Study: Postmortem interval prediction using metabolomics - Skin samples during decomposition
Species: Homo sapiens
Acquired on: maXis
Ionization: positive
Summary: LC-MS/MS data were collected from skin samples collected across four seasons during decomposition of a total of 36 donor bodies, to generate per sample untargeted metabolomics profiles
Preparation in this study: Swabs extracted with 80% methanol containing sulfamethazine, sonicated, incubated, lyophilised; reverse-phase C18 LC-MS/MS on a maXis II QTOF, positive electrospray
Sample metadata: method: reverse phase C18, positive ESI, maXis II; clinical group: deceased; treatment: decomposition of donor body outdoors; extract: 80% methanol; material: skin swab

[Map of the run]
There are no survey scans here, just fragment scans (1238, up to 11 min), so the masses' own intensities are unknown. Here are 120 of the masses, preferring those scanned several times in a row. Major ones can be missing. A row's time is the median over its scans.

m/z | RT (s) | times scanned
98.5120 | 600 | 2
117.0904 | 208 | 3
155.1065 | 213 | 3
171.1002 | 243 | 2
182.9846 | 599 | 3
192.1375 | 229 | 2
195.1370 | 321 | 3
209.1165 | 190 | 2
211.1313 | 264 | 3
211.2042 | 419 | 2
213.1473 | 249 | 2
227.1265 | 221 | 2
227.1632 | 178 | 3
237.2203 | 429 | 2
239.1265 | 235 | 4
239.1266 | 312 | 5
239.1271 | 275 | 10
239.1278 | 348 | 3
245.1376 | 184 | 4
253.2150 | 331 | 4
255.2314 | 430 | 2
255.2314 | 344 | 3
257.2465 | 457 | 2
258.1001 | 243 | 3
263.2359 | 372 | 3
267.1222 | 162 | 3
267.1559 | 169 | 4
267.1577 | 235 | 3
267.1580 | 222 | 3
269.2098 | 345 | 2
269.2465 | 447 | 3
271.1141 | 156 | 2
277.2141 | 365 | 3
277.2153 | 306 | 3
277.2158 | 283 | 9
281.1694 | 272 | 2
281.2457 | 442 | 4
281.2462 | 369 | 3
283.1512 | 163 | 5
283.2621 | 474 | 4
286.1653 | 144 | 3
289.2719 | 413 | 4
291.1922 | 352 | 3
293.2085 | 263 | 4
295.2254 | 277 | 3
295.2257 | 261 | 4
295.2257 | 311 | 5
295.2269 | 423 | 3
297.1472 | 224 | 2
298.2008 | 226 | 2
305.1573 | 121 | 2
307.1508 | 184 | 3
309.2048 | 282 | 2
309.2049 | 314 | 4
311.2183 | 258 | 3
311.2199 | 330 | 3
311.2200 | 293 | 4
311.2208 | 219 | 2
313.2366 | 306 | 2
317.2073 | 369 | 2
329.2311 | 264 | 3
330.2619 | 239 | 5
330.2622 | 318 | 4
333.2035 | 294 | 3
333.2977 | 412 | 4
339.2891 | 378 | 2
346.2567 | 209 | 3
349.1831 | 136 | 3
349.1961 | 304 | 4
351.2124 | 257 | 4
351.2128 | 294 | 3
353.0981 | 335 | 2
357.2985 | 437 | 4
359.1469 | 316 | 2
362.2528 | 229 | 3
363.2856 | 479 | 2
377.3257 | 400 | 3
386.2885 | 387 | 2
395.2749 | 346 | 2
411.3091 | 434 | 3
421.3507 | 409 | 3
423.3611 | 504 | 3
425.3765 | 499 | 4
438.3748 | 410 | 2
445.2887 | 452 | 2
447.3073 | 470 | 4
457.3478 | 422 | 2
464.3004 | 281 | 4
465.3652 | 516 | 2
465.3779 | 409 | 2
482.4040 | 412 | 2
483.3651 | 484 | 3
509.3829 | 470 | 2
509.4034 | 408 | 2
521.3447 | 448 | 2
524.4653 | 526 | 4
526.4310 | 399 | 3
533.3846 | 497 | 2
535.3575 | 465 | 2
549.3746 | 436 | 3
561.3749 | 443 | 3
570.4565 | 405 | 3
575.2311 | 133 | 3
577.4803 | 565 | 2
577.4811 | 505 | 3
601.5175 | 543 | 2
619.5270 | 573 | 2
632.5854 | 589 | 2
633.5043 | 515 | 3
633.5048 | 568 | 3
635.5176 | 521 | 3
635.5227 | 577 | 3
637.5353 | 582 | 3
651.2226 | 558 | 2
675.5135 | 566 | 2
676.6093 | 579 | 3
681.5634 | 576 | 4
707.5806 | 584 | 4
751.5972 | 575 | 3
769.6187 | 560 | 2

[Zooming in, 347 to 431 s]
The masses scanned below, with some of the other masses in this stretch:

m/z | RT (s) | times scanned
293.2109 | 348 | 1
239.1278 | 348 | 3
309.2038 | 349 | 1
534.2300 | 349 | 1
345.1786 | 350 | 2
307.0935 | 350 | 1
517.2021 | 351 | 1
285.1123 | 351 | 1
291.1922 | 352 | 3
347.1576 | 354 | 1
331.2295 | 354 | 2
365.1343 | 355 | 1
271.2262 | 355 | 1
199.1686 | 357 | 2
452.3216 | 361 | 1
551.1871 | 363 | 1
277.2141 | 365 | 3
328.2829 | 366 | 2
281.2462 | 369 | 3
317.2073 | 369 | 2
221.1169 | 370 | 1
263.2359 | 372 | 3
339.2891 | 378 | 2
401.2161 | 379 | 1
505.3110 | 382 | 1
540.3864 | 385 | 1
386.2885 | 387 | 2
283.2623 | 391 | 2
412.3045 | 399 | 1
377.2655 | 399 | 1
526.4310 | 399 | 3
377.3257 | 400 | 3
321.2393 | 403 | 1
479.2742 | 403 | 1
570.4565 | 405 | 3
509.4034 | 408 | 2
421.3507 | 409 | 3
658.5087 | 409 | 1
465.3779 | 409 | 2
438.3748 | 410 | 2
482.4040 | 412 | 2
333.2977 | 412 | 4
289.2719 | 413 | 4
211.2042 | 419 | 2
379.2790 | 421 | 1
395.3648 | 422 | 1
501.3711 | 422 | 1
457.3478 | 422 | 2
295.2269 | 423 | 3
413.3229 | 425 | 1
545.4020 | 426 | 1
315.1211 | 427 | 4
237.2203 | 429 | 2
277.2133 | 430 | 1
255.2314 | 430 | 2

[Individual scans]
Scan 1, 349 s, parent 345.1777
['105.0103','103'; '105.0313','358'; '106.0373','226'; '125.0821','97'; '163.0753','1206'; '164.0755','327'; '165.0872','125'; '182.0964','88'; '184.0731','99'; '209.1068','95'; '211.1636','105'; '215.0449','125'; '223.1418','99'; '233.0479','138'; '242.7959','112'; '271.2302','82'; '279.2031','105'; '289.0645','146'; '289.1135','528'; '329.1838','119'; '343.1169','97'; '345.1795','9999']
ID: Likely formula C19H24N2O4 ([M+H]+, ion C19H25N2O4+). This scan alone may not settle the call.
Peak formulas, by exact mass:
  m/z 345.1795 C19H25N2O4+ precursor
  m/z 223.1418 C12H19N2O2+
  m/z 215.0449 C11H7N2O3+
  m/z 209.1068 C14H13N2+
  m/z 182.0964 C13H12N+
  m/z 165.0872 C5H13N2O4+
  m/z 163.0753 C10H11O2+
  m/z 105.0313 C2H5N2O3+

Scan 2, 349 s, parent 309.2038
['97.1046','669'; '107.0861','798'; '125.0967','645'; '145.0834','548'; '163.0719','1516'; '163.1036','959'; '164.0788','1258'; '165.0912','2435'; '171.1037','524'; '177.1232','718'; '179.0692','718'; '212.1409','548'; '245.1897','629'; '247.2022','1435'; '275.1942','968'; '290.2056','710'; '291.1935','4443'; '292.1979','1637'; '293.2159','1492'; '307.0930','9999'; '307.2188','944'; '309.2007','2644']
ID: Ion formula probably C18H29O4+. This scan alone may not settle the call. Some main peaks are unassigned, so the spectrum may be mixed.

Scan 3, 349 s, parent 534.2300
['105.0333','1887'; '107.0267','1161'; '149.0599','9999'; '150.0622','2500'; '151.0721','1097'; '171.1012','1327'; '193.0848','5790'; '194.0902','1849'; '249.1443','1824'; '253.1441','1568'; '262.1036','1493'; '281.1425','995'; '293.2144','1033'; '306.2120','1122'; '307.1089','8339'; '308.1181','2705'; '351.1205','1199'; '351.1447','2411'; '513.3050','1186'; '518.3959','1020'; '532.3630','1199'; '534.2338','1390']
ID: Likely formula C27H32O10 ([M+NH4]+, ion C27H36NO10+). Class: Benzene and substituted derivatives. This scan alone may not settle the call.
Chance of each structure for C27H32O10 [M+NH4]+:
  O=C(CCCC(=O)OCCOCCOC(=O)c1ccccc1)OCCOCCOC(=O)c1ccccc1 (in silico) 16%
  none of these 84%
Peak formulas, by exact mass:
  m/z 534.2338 C27H36NO10+ precursor
  m/z 351.1447 C18H23O7+
  m/z 253.1441 C14H21O4+
  m/z 193.0848 C11H13O3+
  m/z 171.1012 C9H15O3+
  m/z 149.0599 C9H9O2+
  m/z 105.0333 C7H5O+

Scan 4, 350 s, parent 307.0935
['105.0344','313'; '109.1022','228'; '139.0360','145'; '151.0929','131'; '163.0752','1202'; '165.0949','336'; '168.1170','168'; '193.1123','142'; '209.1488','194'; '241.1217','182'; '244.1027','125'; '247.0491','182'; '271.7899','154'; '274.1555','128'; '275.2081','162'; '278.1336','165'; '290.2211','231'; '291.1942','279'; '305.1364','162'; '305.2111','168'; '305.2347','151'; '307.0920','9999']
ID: Ion formula probably C17H16NaO4+.

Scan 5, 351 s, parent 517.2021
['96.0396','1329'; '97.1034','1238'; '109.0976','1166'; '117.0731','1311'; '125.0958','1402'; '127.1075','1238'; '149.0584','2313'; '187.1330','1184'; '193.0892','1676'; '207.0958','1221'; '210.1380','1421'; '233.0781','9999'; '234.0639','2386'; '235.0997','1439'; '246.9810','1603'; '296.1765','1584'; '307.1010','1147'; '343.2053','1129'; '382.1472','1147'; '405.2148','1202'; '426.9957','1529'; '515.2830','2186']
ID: Ion formula probably C27H33O10+. This scan alone may not settle the call. Some main peaks are unassigned, so the spectrum may be mixed.

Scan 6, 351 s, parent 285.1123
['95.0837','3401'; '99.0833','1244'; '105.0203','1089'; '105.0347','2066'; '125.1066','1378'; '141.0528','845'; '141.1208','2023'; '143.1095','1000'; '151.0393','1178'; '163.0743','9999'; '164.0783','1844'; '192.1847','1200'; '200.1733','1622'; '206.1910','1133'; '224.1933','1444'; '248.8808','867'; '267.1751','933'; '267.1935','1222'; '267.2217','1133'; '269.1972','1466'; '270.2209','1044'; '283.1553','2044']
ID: Likely formula C17H16O4 ([M+H]+, ion C17H17O4+). Some main peaks are unassigned, so the spectrum may be mixed.

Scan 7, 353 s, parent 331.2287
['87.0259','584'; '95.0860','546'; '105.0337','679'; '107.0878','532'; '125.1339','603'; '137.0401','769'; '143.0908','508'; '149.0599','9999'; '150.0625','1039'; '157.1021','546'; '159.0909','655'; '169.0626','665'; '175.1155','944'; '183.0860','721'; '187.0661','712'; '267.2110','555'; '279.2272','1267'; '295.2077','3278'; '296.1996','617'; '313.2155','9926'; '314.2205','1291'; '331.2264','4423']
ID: Ion formula probably C21H31O3+.
Chance of each structure for C21H32O4 [M+H-H2O]+:
  Alfadolone, CC12CC(=O)C3C(CCC4CC(O)CCC43C)C1CCC2C(=O)CO 10%
  CC(=O)C1(O)CCC2C3CCC4CC(O)CCC4(C)C3C(=O)CC21C 4%
  none of these 86%
Peak formulas, by exact mass:
  m/z 331.2264 C21H31O3+ precursor
  m/z 313.2155 C21H29O2+ (loss of H2O)
  m/z 295.2077 C21H27O+ (loss of 2 H2O)
  m/z 267.2110 C20H27+ (loss of CH2O2 + H2O)
  m/z 157.1021 C12H13+
  m/z 149.0599 C9H9O2+
  m/z 125.1339 C9H17+
  m/z 105.0337 C7H5O+
  m/z 95.0860 C7H11+

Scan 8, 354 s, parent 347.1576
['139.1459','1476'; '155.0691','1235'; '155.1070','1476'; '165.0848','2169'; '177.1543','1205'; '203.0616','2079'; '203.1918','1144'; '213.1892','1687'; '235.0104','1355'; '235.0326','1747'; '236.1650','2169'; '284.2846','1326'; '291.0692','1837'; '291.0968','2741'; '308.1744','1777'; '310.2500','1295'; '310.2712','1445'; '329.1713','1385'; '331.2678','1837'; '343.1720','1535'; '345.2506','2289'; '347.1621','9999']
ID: Ion formula probably C14H29NaO6P+. This ion alone may not settle the call.

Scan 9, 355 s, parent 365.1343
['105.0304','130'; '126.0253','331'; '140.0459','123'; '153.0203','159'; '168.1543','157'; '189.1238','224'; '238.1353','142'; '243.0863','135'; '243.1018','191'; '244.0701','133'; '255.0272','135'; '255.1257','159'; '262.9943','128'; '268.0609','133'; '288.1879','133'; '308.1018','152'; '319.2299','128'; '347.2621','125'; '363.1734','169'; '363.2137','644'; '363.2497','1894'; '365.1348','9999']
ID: Ion formula C20H22NaO5+; adduct and structure open. This ion alone may not settle the call.

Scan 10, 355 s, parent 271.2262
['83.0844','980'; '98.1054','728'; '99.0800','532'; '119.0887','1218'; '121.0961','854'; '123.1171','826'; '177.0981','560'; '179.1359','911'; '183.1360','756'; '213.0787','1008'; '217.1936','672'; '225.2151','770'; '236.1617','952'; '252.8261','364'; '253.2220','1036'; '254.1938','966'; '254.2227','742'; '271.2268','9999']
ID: Ion formula probably C16H31O3+. This scan alone may not settle the call.

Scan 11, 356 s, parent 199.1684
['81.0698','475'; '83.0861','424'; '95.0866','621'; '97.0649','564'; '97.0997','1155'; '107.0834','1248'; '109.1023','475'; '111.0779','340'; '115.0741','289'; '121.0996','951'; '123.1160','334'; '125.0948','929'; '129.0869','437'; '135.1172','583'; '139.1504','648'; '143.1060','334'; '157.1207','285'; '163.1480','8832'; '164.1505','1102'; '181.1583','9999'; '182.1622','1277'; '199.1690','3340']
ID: Likely gamma-Dodecalactone, CCCCCCCCC1CCC(=O)O1 or a close isomer (C12H22O2, [M+H]+). Class: Lactones.
Peak formulas, by exact mass:
  m/z 199.1690 C12H23O2+ precursor
  m/z 181.1583 C12H21O+ (loss of H2O)
  m/z 163.1480 C12H19+ (loss of 2 H2O)
  m/z 135.1172 C10H15+
  m/z 125.0948 C8H13O+ (loss of C4H10O)
  m/z 121.0996 C9H13+
  m/z 109.1023 C8H13+ (loss of C4H10O2)
  m/z 97.0997 C7H13+
  m/z 97.0649 C6H9O+
  m/z 95.0866 C7H11+
  m/z 83.0861 C6H11+
  m/z 81.0698 C6H9+

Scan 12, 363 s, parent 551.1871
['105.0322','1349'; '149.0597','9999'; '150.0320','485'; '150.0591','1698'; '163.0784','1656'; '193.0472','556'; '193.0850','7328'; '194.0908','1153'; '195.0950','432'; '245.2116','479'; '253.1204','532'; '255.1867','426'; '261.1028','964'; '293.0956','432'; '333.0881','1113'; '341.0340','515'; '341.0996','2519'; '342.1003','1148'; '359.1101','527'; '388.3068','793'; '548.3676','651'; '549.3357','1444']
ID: Likely formula C30H30O10 ([M+H]+, ion C30H31O10+). Class: Benzene and substituted derivatives.
Chance of each structure for C30H30O10 [M+H]+:
  O=C(OCCOCCOC(=O)c1ccccc1C(=O)OCCOCCOC(=O)c1ccccc1)c1ccccc1 (in silico) 22%
  none of these 78%
Peak formulas, by exact mass:
  m/z 359.1101 C19H19O7+
  m/z 341.0996 C19H17O6+
  m/z 293.0956 C22H13O+
  m/z 253.1204 C17H17O2+
  m/z 193.0850 C11H13O3+
  m/z 149.0597 C9H9O2+
  m/z 105.0322 C7H5O+

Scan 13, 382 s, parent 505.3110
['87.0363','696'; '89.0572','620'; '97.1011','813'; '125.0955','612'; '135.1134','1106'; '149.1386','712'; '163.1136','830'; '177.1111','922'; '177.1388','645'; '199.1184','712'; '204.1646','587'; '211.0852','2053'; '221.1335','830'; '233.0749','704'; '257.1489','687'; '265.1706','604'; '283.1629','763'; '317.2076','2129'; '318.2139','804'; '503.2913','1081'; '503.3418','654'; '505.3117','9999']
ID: Fragments with one fitting formula: 149.1386 C5H17N4O+, 97.1011 C7H13+.

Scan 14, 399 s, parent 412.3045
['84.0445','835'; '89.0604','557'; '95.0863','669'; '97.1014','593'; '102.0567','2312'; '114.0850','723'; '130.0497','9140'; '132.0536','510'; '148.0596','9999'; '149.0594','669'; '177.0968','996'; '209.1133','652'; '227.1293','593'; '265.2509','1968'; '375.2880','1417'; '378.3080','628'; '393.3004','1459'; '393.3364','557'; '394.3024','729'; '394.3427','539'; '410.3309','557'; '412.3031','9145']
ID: Likely formula C23H41NO5 ([M+H]+, ion C23H42NO5+). Class: Carboxylic acids and derivatives.
Peak formulas, by exact mass:
  m/z 412.3031 C23H42NO5+ precursor
  m/z 265.2509 C18H33O+
  m/z 227.1293 C12H19O4+
  m/z 149.0594 C9H9O2+
  m/z 148.0596 C5H10NO4+
  m/z 130.0497 C5H8NO3+
  m/z 102.0567 C4H8NO2+
  m/z 97.1014 C7H13+
  m/z 95.0863 C7H11+
  m/z 84.0445 C4H6NO+

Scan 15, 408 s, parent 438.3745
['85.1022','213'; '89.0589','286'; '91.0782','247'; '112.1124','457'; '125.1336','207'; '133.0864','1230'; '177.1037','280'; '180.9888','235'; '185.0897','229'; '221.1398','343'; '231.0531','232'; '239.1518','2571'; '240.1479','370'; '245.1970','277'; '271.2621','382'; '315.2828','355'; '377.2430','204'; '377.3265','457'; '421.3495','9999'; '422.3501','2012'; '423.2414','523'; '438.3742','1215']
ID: Likely formula C23H48O6 ([M+NH4]+, ion C23H52NO6+). Class: Organooxygen compounds.
Chance of each structure for C23H48O6 [M+NH4]+:
  2-[2-[2-[2-(2-tridecoxyethoxy)ethoxy]ethoxy]ethoxy]ethanol, CCCCCCCCCCCCCOCCOCCOCCOCCOCCO 37%
  CCCCCCCCCCC(C)COCCOCCOCCOCCOCCO (in silico) 3%
  none of these 60%
Peak formulas, by exact mass:
  m/z 438.3742 C23H52NO6+ precursor
  m/z 421.3495 C23H49O6+ (loss of NH3)
  m/z 377.3265 C21H45O5+ (loss of C2H7NO)

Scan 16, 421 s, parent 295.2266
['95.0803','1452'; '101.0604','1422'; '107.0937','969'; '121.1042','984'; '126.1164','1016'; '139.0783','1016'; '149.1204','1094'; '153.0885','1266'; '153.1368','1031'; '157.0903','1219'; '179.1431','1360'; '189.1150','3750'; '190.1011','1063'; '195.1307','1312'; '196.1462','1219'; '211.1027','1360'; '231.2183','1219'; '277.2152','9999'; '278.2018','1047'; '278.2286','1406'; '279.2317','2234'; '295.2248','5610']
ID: Ion formula probably C18H31O3+.

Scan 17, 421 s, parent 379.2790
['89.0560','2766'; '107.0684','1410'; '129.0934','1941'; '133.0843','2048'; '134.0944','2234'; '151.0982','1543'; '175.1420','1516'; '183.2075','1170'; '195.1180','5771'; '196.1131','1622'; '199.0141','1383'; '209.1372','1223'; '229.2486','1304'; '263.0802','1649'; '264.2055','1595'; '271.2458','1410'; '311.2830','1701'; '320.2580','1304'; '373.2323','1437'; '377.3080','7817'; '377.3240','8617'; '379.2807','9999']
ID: Ion formula C21H40NaO4+; adduct and structure open. This ion alone may not settle the call.

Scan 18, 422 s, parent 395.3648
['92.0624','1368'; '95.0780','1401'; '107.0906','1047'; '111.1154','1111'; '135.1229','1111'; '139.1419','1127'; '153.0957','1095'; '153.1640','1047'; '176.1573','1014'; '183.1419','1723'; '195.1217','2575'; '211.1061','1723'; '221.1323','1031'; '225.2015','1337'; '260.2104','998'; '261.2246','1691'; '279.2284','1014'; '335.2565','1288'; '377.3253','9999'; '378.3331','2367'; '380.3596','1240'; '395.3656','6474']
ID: Ion formula probably C29H47+. This scan alone may not settle the call. Some main peaks are unassigned, so the spectrum may be mixed.

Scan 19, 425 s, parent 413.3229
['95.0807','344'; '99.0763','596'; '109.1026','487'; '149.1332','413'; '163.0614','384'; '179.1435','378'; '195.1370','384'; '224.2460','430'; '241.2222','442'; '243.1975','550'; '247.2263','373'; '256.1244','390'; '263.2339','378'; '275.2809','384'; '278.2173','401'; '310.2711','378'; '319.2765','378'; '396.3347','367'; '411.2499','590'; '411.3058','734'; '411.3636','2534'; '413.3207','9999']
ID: Fragments with one fitting formula: 149.1332 C11H17+, 109.1026 C8H13+.

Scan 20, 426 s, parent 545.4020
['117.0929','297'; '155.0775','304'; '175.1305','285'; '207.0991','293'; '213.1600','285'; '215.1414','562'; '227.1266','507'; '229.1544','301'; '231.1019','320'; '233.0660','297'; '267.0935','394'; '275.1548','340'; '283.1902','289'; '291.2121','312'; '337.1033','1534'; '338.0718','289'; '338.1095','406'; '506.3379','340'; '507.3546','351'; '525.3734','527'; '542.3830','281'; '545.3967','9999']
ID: Ion formula probably C28H58NaO8+. This ion alone may not settle the call.

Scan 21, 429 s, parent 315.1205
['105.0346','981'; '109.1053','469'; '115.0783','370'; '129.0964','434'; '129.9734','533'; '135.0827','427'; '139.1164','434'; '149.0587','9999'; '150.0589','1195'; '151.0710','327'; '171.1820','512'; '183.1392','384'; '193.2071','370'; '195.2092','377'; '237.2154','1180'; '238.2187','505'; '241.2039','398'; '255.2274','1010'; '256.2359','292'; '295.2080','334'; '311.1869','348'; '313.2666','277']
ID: Tentatively Diethylene glycol dibenzoate, O=C(OCCOCCOC(=O)c1ccccc1)c1ccccc1 or a related isomer (C18H18O5, [M+H]+).
Chance of each structure for C18H18O5 [M+H]+:
  Diethylene glycol dibenzoate, O=C(OCCOCCOC(=O)c1ccccc1)c1ccccc1 43%
  none of these 57%
Peak formulas, by exact mass:
  m/z 149.0587 C9H9O2+
  m/z 105.0346 C7H5O+

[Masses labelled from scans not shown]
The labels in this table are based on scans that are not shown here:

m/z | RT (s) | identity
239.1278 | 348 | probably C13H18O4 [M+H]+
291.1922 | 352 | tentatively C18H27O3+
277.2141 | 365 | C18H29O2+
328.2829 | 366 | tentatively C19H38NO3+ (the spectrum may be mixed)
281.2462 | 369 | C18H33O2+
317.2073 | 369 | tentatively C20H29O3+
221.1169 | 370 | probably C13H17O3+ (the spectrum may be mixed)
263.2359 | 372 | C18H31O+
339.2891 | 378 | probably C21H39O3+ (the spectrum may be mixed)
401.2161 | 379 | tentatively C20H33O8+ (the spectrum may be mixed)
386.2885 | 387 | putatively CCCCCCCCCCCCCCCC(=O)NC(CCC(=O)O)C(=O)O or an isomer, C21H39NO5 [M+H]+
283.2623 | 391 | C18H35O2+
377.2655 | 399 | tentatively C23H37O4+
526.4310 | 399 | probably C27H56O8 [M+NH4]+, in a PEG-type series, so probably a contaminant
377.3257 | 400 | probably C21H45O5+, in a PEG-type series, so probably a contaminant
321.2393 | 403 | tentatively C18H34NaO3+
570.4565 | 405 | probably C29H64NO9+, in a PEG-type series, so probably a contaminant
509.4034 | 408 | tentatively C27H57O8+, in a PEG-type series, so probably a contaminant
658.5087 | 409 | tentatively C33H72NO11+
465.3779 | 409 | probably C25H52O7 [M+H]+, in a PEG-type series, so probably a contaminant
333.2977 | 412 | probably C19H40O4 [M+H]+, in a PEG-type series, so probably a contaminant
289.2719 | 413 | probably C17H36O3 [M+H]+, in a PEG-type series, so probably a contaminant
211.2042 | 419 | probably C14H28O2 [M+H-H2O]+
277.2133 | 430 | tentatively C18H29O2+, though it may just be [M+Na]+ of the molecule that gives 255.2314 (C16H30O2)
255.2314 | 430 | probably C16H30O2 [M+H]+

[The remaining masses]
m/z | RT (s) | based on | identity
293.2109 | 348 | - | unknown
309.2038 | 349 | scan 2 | tentatively C18H29O4+ (the spectrum may be mixed)
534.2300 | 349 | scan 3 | probably C27H32O10 [M+NH4]+
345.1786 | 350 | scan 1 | probably C19H24N2O4 [M+H]+
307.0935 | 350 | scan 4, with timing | probably [M+Na]+ of the molecule that gives 285.1123 (C17H16O4)
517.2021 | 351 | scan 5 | tentatively C27H33O10+ (the spectrum may be mixed)
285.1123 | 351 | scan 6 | probably C17H16O4 [M+H]+ (the spectrum may be mixed)
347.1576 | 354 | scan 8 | tentatively C14H29NaO6P+
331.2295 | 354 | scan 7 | tentatively C21H31O3+
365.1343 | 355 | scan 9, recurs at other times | probably C20H22NaO5+ (perhaps background, or a peak's tail)
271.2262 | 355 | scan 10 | tentatively C16H31O3+
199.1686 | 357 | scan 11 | likely gamma-Dodecalactone or an isomer, C12H22O2 [M+H]+
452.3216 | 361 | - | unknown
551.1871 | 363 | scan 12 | probably C30H30O10 [M+H]+
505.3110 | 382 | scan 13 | unknown
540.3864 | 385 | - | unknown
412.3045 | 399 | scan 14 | probably C23H41NO5 [M+H]+
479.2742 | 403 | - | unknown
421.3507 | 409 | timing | probably [M+H]+ of the molecule that gives 438.3748 (C23H48O6), in a PEG-type series, so probably a contaminant
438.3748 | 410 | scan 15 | probably C23H48O6 [M+NH4]+, in a PEG-type series, so probably a contaminant
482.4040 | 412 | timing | probably [M+NH4]+ of the molecule that gives 465.3779 (C25H52O7), in a PEG-type series, so probably a contaminant
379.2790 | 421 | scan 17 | probably C21H40NaO4+
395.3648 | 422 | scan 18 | tentatively C29H47+ (the spectrum may be mixed)
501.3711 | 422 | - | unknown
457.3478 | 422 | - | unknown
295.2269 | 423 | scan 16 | tentatively C18H31O3+
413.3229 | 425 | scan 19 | unknown
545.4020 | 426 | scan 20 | tentatively C28H58NaO8+
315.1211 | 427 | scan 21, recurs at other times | tentatively Diethylene glycol dibenzoate or an isomer, C18H18O5 [M+H]+, usually a lab contaminant (perhaps background, or a peak's tail)
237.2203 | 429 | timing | probably [M+H-H2O]+ of the molecule that gives 255.2314 (C16H30O2)

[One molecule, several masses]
- At 351 s, 2 masses probably come from one molecule, C17H16O4: 285.1123 [M+H]+ and 307.0935 [M+Na]+.
- At 409 s, 2 masses probably come from one molecule, C25H52O7, in a PEG-type series, so probably a contaminant: 465.3779 [M+H]+ and 482.4040 [M+NH4]+.
- At 410 s, 2 masses probably come from one molecule, C23H48O6, in a PEG-type series, so probably a contaminant: 438.3748 [M+NH4]+ and 421.3507 [M+H]+.
- At 430 s, 2 masses probably come from one molecule, C16H30O2: 255.2314 [M+H]+ and 237.2203 [M+H-H2O]+.